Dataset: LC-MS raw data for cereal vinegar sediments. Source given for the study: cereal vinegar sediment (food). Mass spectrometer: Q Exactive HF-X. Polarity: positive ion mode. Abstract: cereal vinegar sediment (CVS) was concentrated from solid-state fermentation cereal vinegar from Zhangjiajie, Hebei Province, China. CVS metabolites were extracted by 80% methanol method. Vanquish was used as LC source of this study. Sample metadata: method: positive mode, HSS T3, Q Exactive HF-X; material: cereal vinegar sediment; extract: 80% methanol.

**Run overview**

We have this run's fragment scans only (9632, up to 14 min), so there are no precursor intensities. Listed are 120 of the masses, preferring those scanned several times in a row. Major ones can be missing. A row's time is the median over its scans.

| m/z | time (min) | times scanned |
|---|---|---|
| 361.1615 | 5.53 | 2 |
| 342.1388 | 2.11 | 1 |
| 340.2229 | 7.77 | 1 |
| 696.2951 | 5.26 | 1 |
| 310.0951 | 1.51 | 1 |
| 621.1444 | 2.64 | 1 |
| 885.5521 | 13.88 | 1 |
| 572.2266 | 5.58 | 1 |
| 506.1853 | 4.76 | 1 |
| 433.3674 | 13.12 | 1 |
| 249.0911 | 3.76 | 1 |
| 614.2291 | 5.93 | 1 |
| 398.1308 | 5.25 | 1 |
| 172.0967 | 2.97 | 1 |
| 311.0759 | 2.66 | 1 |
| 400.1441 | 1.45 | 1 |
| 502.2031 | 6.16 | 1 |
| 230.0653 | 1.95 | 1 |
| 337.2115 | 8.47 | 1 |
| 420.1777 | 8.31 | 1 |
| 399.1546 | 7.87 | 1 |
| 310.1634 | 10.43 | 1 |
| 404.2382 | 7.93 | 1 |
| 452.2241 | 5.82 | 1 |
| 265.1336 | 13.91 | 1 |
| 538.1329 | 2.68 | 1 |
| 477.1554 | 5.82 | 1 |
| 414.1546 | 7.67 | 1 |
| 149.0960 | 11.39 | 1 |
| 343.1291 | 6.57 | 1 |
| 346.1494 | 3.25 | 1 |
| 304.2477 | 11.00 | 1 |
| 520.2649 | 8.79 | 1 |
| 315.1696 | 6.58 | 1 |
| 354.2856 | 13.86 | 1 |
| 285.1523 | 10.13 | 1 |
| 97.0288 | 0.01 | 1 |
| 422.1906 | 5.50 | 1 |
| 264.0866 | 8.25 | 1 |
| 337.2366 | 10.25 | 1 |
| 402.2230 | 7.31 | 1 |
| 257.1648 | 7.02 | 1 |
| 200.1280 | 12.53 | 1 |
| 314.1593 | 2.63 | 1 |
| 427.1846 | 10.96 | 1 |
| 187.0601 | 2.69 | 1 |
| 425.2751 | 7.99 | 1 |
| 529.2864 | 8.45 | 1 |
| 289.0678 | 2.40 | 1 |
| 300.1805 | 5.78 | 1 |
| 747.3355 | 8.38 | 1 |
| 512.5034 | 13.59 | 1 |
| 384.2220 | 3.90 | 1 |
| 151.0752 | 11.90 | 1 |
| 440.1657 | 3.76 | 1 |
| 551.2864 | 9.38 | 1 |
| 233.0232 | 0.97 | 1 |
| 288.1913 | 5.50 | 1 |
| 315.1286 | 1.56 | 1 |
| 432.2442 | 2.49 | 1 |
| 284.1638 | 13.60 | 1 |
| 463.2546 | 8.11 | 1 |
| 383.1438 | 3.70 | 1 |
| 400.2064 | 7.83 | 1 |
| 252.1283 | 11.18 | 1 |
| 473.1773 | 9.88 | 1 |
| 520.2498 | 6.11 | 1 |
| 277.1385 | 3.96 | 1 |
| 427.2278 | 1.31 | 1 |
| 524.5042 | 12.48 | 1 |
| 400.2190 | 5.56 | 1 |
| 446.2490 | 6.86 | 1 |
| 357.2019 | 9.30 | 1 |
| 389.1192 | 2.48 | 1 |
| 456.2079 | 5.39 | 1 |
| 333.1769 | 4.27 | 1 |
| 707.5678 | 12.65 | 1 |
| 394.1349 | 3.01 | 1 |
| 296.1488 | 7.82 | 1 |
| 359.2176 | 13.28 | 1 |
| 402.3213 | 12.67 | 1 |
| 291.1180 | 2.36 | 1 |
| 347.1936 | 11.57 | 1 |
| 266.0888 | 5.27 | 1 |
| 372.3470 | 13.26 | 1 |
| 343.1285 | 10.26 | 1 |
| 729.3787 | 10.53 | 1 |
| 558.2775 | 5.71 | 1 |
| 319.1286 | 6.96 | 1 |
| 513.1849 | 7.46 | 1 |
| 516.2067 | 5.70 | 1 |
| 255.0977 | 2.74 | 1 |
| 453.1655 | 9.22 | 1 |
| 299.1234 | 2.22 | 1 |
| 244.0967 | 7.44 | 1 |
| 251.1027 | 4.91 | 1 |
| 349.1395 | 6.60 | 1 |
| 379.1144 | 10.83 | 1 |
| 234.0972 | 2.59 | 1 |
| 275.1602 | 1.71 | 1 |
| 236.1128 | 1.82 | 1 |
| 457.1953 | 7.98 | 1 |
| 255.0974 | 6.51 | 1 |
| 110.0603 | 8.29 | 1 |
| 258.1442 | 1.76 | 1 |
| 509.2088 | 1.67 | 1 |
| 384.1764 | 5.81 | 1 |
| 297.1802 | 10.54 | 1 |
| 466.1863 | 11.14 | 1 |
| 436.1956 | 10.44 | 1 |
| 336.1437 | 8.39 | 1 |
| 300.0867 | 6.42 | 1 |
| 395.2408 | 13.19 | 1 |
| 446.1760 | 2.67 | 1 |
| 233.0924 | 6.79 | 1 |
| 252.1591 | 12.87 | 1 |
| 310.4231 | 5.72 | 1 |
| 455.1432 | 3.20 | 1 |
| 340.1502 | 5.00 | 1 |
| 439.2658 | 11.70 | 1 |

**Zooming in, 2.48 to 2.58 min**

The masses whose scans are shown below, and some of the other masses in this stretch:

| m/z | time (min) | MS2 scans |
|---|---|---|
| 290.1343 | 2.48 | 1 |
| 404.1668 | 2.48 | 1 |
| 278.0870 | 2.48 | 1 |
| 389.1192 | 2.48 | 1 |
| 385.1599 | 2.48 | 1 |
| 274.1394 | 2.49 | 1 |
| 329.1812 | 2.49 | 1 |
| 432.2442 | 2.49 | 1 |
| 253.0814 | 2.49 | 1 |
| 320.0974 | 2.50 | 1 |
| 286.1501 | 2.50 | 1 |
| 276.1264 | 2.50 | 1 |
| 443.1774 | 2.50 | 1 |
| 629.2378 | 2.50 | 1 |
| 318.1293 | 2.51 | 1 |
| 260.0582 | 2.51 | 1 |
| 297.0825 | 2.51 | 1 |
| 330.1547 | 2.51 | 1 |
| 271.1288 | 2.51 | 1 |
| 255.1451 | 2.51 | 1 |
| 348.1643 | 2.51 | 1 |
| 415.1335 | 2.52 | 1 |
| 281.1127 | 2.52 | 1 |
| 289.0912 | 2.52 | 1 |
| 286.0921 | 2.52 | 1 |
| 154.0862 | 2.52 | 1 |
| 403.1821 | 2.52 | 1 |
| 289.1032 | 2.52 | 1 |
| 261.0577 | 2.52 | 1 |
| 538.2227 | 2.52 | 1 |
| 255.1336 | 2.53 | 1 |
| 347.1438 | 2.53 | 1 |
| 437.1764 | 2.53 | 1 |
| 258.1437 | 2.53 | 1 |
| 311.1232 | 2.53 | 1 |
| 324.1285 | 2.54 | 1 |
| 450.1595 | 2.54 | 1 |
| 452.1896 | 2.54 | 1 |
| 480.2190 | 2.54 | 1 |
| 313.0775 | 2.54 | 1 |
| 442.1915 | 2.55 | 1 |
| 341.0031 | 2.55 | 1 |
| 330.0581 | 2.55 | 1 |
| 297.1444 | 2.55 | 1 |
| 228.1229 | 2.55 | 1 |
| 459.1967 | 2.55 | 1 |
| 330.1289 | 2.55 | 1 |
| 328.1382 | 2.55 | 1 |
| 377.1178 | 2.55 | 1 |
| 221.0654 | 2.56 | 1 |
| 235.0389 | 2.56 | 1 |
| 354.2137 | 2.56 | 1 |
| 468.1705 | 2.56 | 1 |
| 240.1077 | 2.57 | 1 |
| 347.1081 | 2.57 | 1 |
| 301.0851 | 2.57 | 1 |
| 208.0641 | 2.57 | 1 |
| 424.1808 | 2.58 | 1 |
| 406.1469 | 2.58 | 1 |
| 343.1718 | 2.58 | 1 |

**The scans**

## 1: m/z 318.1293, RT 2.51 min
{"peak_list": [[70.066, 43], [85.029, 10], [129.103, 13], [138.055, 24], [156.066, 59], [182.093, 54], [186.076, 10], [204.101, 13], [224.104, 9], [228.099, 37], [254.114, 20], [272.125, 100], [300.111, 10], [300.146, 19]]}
Ion C12H20N3O7+, likely [M+H]+ of C12H19N3O7; structure open.
Fragment ions: 272.125 = C11H18N3O5+ loss of CH2O2; 254.114 = C11H16N3O4+ loss of CH2O2 + H2O; 228.099 = C9H14N3O4+ loss of C3H6O3; 224.104 = C10H14N3O3+ loss of C2H6O4; 182.093 = C8H12N3O2+ loss of C4H8O5; 156.066 = C7H10NO3+ loss of C5H10N2O4; 138.055 = C7H8NO2+ loss of C5H12N2O5; 129.103 = C6H13N2O+ loss of C6H7NO6; 85.029 = C4H5O2+; 70.066 = C4H8N+

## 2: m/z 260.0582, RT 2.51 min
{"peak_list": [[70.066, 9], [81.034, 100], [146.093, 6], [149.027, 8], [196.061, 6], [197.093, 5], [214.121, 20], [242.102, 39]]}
By mass alone: 81.034 C5H5O+, 70.066 C4H8N+.

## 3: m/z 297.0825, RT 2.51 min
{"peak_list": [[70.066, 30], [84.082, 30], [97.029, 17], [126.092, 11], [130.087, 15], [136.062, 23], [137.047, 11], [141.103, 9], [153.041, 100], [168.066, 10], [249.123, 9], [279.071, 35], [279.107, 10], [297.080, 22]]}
By mass alone: 168.066 C8H10NO3+, 137.047 C5H5N4O+, 136.062 C5H6N5+, 97.029 C5H5O2+, 84.082 C5H10N+, 70.066 C4H8N+. Commonly read as 136.062 (protonated adenine), 84.082 (lysine or pipecolate immonium), 70.066 (proline immonium), though other structures fit.

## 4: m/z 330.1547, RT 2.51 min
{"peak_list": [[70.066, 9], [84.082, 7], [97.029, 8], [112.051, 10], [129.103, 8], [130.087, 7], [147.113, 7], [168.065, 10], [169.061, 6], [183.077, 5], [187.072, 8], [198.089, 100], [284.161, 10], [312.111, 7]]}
By mass alone: 169.061 C7H9N2O3+, 147.113 C6H15N2O2+, 130.087 C6H12NO2+, 129.103 C6H13N2O+, 112.051 C4H6N3O+, 97.029 C5H5O2+, 84.082 C5H10N+, 70.066 C4H8N+. Formula candidates: C16H20N5O3+ 0.44.

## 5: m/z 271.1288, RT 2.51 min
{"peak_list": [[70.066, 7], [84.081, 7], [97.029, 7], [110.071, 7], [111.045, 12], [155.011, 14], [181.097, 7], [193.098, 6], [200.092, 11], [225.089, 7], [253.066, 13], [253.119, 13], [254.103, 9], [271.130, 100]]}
Ion formula probably C12H19N2O5+.
Fragment ions: 271.130 = C12H19N2O5+ (precursor); 254.103 = C12H16NO5+ loss of NH3; 253.119 = C12H17N2O4+ loss of H2O; 225.089 = C10H13N2O4+ loss of C2H6O; 200.092 = C9H14NO4+ loss of C3H5NO; 193.098 = C10H13N2O2+ loss of C2H6O3; 181.097 = C9H13N2O2+ loss of C3H6O3; 111.045 = C6H7O2+ loss of C6H12N2O3; 97.029 = C5H5O2+ loss of C7H14N2O3; 84.081 = C5H10N+ loss of C7H9NO5; 70.066 = C4H8N+

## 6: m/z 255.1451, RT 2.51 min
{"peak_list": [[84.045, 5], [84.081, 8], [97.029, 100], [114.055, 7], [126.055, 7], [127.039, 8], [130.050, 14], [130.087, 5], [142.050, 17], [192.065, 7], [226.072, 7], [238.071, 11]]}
Ion C11H19N4O3+, likely [M+H]+ of C11H18N4O3; structure open. Class: Carboxylic acids and derivatives.
Fragment ions: 142.050 = C6H8NO3+ loss of C5H11N3; 130.087 = C6H12NO2+ loss of C5H7N3O; 130.050 = C5H8NO3+ loss of C6H11N3; 127.039 = C6H7O3+ loss of C5H12N4; 126.055 = C6H8NO2+ loss of C5H11N3O; 114.055 = C5H8NO2+ loss of C6H11N3O; 97.029 = C5H5O2+ loss of C6H14N4O; 84.081 = C5H10N+ loss of C6H9N3O3; 84.045 = C4H6NO+ loss of C7H13N3O2

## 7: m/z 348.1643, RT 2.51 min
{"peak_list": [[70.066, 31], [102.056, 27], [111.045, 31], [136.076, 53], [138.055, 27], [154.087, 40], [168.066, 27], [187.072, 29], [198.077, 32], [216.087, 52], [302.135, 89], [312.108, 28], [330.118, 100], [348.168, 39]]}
By mass alone: 154.087 C8H12NO2+, 138.055 C7H8NO2+, 136.076 C8H10NO+, 111.045 C6H7O2+, 102.056 C4H8NO2+, 70.066 C4H8N+. Commonly read as 136.076 (tyrosine immonium), 70.066 (proline immonium), though other structures fit.

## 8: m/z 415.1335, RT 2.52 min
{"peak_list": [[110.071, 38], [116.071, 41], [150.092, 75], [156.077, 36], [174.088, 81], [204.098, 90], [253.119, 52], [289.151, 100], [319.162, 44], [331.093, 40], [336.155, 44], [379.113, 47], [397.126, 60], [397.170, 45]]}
Precursor loses H2O to 397.126. By mass alone: 174.088 C6H12N3O3+, 150.092 C9H12NO+, 110.071 C5H8N3+. Commonly read as 110.071 (histidine immonium), though other structures fit.

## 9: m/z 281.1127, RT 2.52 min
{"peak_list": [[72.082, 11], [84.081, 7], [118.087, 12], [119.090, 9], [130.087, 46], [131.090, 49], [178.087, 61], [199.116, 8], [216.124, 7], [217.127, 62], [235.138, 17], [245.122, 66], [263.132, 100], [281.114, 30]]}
By mass alone: 130.087 C6H12NO2+, 118.087 C5H12NO2+, 84.081 C5H10N+, 72.082 C4H10N+.

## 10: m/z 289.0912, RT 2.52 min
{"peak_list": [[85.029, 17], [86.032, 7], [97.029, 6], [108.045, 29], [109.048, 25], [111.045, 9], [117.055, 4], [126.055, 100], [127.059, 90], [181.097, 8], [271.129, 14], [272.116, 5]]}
By mass alone: 126.055 C6H8NO2+, 111.045 C6H7O2+, 108.045 C6H6NO+, 97.029 C5H5O2+, 85.029 C4H5O2+.

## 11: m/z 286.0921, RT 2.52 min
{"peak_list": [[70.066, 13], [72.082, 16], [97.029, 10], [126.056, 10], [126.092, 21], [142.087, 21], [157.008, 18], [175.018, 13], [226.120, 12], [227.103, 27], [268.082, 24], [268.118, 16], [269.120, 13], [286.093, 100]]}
Ion formula probably C12H16NO7+.
Fragment ions: 286.093 = C12H16NO7+ (precursor); 268.082 = C12H14NO6+ loss of H2O; 142.087 = C7H12NO2+ loss of C5H4O5; 126.092 = C7H12NO+ loss of C5H4O6; 126.056 = C6H8NO2+ loss of C6H8O5; 97.029 = C5H5O2+ loss of C7H11NO5; 72.082 = C4H10N+; 70.066 = C4H8N+

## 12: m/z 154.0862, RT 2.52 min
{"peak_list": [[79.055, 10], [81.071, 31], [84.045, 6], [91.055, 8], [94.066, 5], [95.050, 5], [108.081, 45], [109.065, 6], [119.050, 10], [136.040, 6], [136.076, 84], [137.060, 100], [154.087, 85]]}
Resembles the [M+H]+ spectrum of Terrein (CC=CC1=CC(=O)C(O)C1O, m/z 155.0703); the precursor differs by +HN -O. That gives C8H11NO2 ([M+H]+). Treat the relationship as a lead only.
Fragment ions: 154.087 = C8H12NO2+ (precursor); 137.060 = C8H9O2+ loss of NH3; 136.076 = C8H10NO+ loss of H2O; 119.050 = C8H7O+ loss of H2O + NH3; 109.065 = C7H9O+ loss of CH3NO; 108.081 = C7H10N+ loss of CH2O2; 95.050 = C6H7O+ loss of C2H5NO; 94.066 = C6H8N+ loss of C2H4O2; 91.055 = C7H7+ loss of CH5NO2; 81.071 = C6H9+ loss of C2H3NO2; 79.055 = C6H7+ loss of C2H5NO2

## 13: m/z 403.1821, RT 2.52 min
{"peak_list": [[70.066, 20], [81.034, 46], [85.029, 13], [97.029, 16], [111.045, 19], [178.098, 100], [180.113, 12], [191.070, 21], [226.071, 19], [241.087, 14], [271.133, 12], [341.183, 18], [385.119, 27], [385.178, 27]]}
Formula candidates: C16H27N4O8+ 0.53. Under C16H27N4O8+: fragments: 341.183 C15H25N4O5+, 226.071 C10H12NO5+, 180.113 C9H14N3O+, 178.098 C9H12N3O+, 111.045 C6H7O2+, 97.029 C5H5O2+, 85.029 C4H5O2+, 81.034 C5H5O+, 70.066 C4H8N+.

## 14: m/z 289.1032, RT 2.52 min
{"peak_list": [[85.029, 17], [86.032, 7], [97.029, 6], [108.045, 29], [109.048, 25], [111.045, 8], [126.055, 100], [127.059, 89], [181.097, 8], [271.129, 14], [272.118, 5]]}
By mass alone: 126.055 C6H8NO2+, 111.045 C6H7O2+, 108.045 C6H6NO+, 97.029 C5H5O2+, 85.029 C4H5O2+.

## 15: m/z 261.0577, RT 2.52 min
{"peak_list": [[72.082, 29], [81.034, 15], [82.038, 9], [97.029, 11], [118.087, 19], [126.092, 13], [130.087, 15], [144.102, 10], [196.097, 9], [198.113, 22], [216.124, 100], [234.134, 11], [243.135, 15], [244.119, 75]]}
By mass alone: 97.029 C5H5O2+, 81.034 C5H5O+.

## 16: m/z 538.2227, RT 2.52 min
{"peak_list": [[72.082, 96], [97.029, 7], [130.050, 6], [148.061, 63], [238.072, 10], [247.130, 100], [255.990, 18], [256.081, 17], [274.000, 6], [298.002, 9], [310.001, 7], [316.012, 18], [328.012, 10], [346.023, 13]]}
By mass alone: 130.050 C5H8NO3+, 97.029 C5H5O2+, 72.082 C4H10N+.

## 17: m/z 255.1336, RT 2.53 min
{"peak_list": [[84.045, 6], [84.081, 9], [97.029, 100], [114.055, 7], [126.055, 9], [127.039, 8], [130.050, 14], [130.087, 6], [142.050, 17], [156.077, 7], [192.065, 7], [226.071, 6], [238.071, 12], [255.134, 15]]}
The ion is C12H19N2O4+.
Fragment ions: 255.134 = C12H19N2O4+ (precursor); 192.065 = C10H10NO3+; 142.050 = C6H8NO3+ loss of C6H11NO; 130.087 = C6H12NO2+ loss of C6H7NO2; 130.050 = C5H8NO3+ loss of C7H11NO; 127.039 = C6H7O3+ loss of C6H12N2O; 126.055 = C6H8NO2+ loss of C6H11NO2; 114.055 = C5H8NO2+ loss of C7H11NO2; 97.029 = C5H5O2+ loss of C7H14N2O2; 84.081 = C5H10N+ loss of C7H9NO4; 84.045 = C4H6NO+ loss of C8H13NO3

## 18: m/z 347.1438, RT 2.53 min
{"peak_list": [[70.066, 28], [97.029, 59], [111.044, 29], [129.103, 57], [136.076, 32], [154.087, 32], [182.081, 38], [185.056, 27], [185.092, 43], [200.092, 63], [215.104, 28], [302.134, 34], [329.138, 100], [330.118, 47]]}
Precursor loses NH3 to 330.118, C5H8O4 to 215.104, C6H10O5 to 185.092. By mass alone: 154.087 C8H12NO2+, 136.076 C8H10NO+, 129.103 C6H13N2O+, 111.044 C6H7O2+, 97.029 C5H5O2+, 70.066 C4H8N+. Commonly read as 136.076 (tyrosine immonium), 70.066 (proline immonium), though other structures fit.

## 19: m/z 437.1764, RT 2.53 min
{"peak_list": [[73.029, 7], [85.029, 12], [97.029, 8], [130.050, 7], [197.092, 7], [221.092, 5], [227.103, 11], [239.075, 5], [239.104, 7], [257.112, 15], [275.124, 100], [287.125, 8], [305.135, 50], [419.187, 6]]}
Ion C17H29N2O11+, likely [M+H]+ of C17H28N2O11; structure open.
Fragment ions: 305.135 = C12H21N2O7+ loss of C5H8O4; 287.125 = C12H19N2O6+ loss of C5H10O5; 275.124 = C11H19N2O6+ loss of C6H10O5; 239.104 = C11H15N2O4+ loss of C6H14O7; 227.103 = C10H15N2O4+; 221.092 = C11H13N2O3+; 197.092 = C9H13N2O3+; 130.050 = C5H8NO3+; 97.029 = C5H5O2+; 85.029 = C4H5O2+; 73.029 = C3H5O2+

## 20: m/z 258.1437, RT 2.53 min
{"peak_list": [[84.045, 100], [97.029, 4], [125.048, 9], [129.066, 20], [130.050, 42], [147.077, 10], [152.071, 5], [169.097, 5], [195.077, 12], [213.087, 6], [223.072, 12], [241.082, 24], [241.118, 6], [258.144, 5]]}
By mass alone: 152.071 C8H10NO2+, 147.077 C5H11N2O3+, 130.050 C5H8NO3+, 129.066 C5H9N2O2+, 84.045 C4H6NO+. Commonly read as 84.045 (glutamate or glutamine fragment), though other structures fit.

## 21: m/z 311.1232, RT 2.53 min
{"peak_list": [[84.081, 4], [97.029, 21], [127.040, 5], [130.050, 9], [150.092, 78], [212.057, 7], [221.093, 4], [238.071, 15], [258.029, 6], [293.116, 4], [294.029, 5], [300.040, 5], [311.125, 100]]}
Ion C14H19N2O6+, likely [M+H]+ of C14H18N2O6; structure open. Class: Carboxylic acids and derivatives.
Fragment ions: 311.125 = C14H19N2O6+ (precursor); 238.071 = C11H12NO5+ loss of C3H7NO; 221.093 = C11H13N2O3+ loss of C3H6O3; 212.057 = C9H10NO5+ loss of C5H9NO; 150.092 = C9H12NO+ loss of C5H7NO5; 130.050 = C5H8NO3+ loss of C9H11NO3; 127.040 = C6H7O3+ loss of C8H12N2O3; 97.029 = C5H5O2+; 84.081 = C5H10N+

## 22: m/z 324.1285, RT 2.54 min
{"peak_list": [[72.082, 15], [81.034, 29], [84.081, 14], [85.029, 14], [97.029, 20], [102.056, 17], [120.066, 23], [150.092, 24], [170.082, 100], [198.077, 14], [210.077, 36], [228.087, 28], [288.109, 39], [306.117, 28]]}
Ion C12H22NO9+, likely [M+H]+ of C12H21NO9; structure open.
Fragment ions: 288.109 = C12H18NO7+ loss of 2 H2O; 228.087 = C10H14NO5+; 210.077 = C10H12NO4+; 198.077 = C9H12NO4+; 170.082 = C8H12NO3+ loss of C4H10O6; 150.092 = C9H12NO+; 120.066 = C4H10NO3+; 102.056 = C4H8NO2+; 97.029 = C5H5O2+; 85.029 = C4H5O2+; 84.081 = C5H10N+; 81.034 = C5H5O+; 72.082 = C4H10N+

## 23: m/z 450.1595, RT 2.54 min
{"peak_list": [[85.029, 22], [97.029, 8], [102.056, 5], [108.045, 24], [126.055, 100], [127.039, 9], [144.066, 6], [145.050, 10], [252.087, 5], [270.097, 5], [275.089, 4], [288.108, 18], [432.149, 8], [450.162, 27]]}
Precursor loses C6H10O5 to 288.108, C12H20O10 to 126.055. By mass alone: 145.050 C6H9O4+, 144.066 C6H10NO3+, 127.039 C6H7O3+, 126.055 C6H8NO2+, 108.045 C6H6NO+, 102.056 C4H8NO2+, 97.029 C5H5O2+, 85.029 C4H5O2+. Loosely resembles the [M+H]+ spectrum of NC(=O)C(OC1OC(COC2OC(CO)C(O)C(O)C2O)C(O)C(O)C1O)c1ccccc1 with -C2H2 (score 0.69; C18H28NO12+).

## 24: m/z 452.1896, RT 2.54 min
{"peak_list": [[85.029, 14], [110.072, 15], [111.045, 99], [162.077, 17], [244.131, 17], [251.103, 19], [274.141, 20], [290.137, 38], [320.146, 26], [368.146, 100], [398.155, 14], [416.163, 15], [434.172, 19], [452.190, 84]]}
By mass alone: 162.077 C6H12NO4+, 111.045 C6H7O2+, 110.072 C5H8N3+.

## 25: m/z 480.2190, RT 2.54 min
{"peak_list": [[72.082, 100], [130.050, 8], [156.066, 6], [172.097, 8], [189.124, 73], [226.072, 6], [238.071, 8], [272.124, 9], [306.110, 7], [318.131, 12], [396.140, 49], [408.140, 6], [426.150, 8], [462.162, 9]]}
By mass alone: 172.097 C8H14NO3+, 156.066 C7H10NO3+, 130.050 C5H8NO3+, 72.082 C4H10N+.

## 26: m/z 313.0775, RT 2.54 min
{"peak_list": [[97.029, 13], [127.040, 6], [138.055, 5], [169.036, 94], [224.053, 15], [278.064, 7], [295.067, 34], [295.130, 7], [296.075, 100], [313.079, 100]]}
By mass alone: 97.029 C5H5O2+.

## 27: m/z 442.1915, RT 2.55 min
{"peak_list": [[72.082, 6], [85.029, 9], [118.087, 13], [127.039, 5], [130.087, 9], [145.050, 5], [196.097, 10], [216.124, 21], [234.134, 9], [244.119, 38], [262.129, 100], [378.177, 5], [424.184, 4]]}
The ion is C17H32NO12+.
Fragment ions: 424.184 = C17H30NO11+ loss of H2O; 378.177 = C16H28NO9+ loss of CH2O2 + H2O; 262.129 = C11H20NO6+ loss of C6H12O6; 244.119 = C11H18NO5+ loss of C6H14O7; 234.134 = C10H20NO5+; 216.124 = C10H18NO4+; 196.097 = C10H14NO3+; 145.050 = C6H9O4+; 130.087 = C6H12NO2+; 127.039 = C6H7O3+; 118.087 = C5H12NO2+; 85.029 = C4H5O2+; 72.082 = C4H10N+

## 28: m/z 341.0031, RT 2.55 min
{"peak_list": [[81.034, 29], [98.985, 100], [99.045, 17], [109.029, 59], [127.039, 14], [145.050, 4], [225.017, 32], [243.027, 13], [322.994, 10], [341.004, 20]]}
Ion C6H15O12P2+, likely [M+H]+ of C6H14O12P2; structure open. Class: Organooxygen compounds.
Fragment ions: 341.004 = C6H15O12P2+ (precursor); 322.994 = C6H13O11P2+ loss of H2O; 243.027 = C6H12O8P+ loss of H3PO4; 145.050 = C6H9O4+; 127.039 = C6H7O3+; 109.029 = C6H5O2+; 99.045 = C5H7O2+; 98.985 = H4O4P+; 81.034 = C5H5O+
Candidates for C6H14O12P2 [M+H]+, with the chance of each: 1,6-di-O-phosphono-fructose, O=C(COP(=O)(O)O)C(O)C(O)C(O)COP(=O)(O)O: 0.16; Fosfructose, O=P(O)(O)OCC1OC(O)(COP(=O)(O)O)C(O)C1O: 0.14; 1D-Myo-inositol 1,3-bisphosphate, O=P(O)(O)OC1C(O)C(O)C(O)C(OP(=O)(O)O)C1O: 0.09; Glucose-1,6-diphosphate, O=P(O)(O)OCC1OC(OP(=O)(O)O)C(O)C(O)C1O: 0.07; O=P(O)(O)OCC1OC(O)C(OP(=O)(O)O)C(O)C1O (in silico): 0.04; not listed: 0.50

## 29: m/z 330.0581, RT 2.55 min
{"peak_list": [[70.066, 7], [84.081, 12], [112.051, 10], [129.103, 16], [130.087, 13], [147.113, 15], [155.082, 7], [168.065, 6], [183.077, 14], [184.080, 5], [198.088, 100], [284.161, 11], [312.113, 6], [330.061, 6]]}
Ion formula probably C11H17KNO8+. This ion alone may not settle the call.

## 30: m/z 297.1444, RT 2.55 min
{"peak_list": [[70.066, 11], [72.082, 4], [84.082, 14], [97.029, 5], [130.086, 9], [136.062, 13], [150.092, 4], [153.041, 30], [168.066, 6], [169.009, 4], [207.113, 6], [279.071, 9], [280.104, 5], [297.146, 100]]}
Ion formula probably C14H21N2O5+. This scan alone may not settle the call.

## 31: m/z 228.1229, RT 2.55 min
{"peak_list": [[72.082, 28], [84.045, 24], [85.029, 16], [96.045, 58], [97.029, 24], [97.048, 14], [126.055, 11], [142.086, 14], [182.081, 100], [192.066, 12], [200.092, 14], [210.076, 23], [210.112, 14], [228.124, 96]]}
The ion is C11H18NO4+.
Fragment ions: 228.124 = C11H18NO4+ (precursor); 200.092 = C9H14NO4+ loss of C2H4; 182.081 = C9H12NO3+ loss of C2H6O; 142.086 = C7H12NO2+ loss of C4H6O2; 126.055 = C6H8NO2+ loss of C5H10O2; 97.029 = C5H5O2+ loss of C6H13NO2; 96.045 = C5H6NO+ loss of C6H12O3; 85.029 = C4H5O2+ loss of C7H13NO2; 84.045 = C4H6NO+ loss of C7H12O3; 72.082 = C4H10N+ loss of C7H8O4

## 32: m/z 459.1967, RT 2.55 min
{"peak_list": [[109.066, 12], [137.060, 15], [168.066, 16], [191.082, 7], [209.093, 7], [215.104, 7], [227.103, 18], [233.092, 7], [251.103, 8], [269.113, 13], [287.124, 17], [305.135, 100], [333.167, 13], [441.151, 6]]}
By mass alone: 168.066 C8H10NO3+, 137.060 C8H9O2+, 109.066 C7H9O+.

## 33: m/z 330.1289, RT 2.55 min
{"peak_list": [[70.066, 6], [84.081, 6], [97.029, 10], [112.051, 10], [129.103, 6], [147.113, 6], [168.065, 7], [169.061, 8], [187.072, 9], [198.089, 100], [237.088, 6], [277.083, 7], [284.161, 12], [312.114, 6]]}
Ion C13H20N3O7+, likely [M+H]+ of C13H19N3O7; structure open.
Fragment ions: 277.083 = C13H13N2O5+ loss of 2 H2O + NH3; 237.088 = C11H13N2O4+ loss of C2H7NO3; 198.089 = C8H12N3O3+ loss of C5H8O4; 187.072 = C7H11N2O4+ loss of C6H9NO3; 169.061 = C7H9N2O3+ loss of C6H11NO4; 168.065 = C8H10NO3+ loss of C5H10N2O4; 147.113 = C6H15N2O2+ loss of C7H5NO5; 129.103 = C6H13N2O+; 112.051 = C4H6N3O+; 97.029 = C5H5O2+; 84.081 = C5H10N+; 70.066 = C4H8N+

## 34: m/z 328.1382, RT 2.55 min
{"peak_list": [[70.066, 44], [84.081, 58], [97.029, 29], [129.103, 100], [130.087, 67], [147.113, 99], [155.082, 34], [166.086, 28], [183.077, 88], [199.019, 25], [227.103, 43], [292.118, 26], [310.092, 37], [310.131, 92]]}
Precursor loses 2 H2O to 292.118, C6H10O5 to 166.086. By mass alone: 155.082 C7H11N2O2+, 147.113 C6H15N2O2+, 130.087 C6H12NO2+, 129.103 C6H13N2O+, 97.029 C5H5O2+, 84.081 C5H10N+, 70.066 C4H8N+. Commonly read as 84.081 (lysine or pipecolate immonium), 70.066 (proline immonium), though other structures fit.

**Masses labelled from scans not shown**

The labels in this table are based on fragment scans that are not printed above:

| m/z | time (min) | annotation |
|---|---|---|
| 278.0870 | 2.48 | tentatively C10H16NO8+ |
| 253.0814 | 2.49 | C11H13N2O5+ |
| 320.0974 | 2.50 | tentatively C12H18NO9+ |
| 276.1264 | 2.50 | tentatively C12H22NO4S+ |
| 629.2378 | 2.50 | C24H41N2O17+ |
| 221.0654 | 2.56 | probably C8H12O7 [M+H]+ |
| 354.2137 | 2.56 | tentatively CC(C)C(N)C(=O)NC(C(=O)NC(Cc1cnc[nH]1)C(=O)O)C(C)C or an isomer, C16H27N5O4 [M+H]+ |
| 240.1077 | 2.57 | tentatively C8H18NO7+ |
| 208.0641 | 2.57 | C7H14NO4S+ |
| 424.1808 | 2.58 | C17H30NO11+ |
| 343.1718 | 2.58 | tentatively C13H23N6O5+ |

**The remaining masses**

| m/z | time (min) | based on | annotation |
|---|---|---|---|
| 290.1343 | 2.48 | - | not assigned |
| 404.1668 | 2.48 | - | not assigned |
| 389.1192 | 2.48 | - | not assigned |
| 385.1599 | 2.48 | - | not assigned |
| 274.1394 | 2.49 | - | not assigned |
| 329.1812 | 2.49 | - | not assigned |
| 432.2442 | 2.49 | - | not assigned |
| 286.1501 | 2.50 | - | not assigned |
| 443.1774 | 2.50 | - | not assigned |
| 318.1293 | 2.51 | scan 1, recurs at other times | probably C12H19N3O7 [M+H]+ (perhaps background, or a peak's tail) |
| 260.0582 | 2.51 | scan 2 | not assigned |
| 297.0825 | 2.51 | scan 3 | not assigned |
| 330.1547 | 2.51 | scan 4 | not assigned |
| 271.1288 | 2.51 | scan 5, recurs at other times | tentatively C12H19N2O5+ (perhaps background, or a peak's tail) |
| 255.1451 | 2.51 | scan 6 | probably C11H18N4O3 [M+H]+ |
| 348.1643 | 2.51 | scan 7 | not assigned |
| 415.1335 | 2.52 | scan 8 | not assigned |
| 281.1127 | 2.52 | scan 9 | not assigned |
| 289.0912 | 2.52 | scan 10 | not assigned |
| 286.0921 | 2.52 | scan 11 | tentatively C12H16NO7+ |
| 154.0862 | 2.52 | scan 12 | probably C8H11NO2 [M+H]+ |
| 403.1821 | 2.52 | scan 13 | not assigned |
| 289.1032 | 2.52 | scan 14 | not assigned |
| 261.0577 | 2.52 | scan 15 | not assigned |
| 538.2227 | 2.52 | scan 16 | not assigned |
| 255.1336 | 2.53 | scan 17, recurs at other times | C12H19N2O4+ (perhaps background, or a peak's tail) |
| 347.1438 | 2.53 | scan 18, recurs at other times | not assigned (perhaps background, or a peak's tail) |
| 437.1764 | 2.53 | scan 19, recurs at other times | probably C17H28N2O11 [M+H]+ (perhaps background, or a peak's tail) |
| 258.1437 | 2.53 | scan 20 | not assigned |
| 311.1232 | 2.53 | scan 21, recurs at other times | probably C14H18N2O6 [M+H]+ (perhaps background, or a peak's tail) |
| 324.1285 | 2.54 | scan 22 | probably C12H21NO9 [M+H]+ |
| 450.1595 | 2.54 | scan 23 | not assigned |
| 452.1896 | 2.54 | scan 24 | not assigned |
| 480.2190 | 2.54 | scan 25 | not assigned |
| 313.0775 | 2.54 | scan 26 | not assigned |
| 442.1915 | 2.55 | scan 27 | C17H32NO12+ |
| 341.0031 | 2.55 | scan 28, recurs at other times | probably C6H14O12P2 [M+H]+ (perhaps background, or a peak's tail) |
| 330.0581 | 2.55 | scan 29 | tentatively C11H17KNO8+ |
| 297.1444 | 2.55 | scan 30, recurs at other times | tentatively C14H21N2O5+ (perhaps background, or a peak's tail) |
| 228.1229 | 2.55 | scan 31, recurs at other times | C11H18NO4+ (perhaps background, or a peak's tail) |
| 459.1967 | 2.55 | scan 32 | not assigned |
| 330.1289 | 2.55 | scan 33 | probably C13H19N3O7 [M+H]+ |
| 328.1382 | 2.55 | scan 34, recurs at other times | not assigned (perhaps background, or a peak's tail) |
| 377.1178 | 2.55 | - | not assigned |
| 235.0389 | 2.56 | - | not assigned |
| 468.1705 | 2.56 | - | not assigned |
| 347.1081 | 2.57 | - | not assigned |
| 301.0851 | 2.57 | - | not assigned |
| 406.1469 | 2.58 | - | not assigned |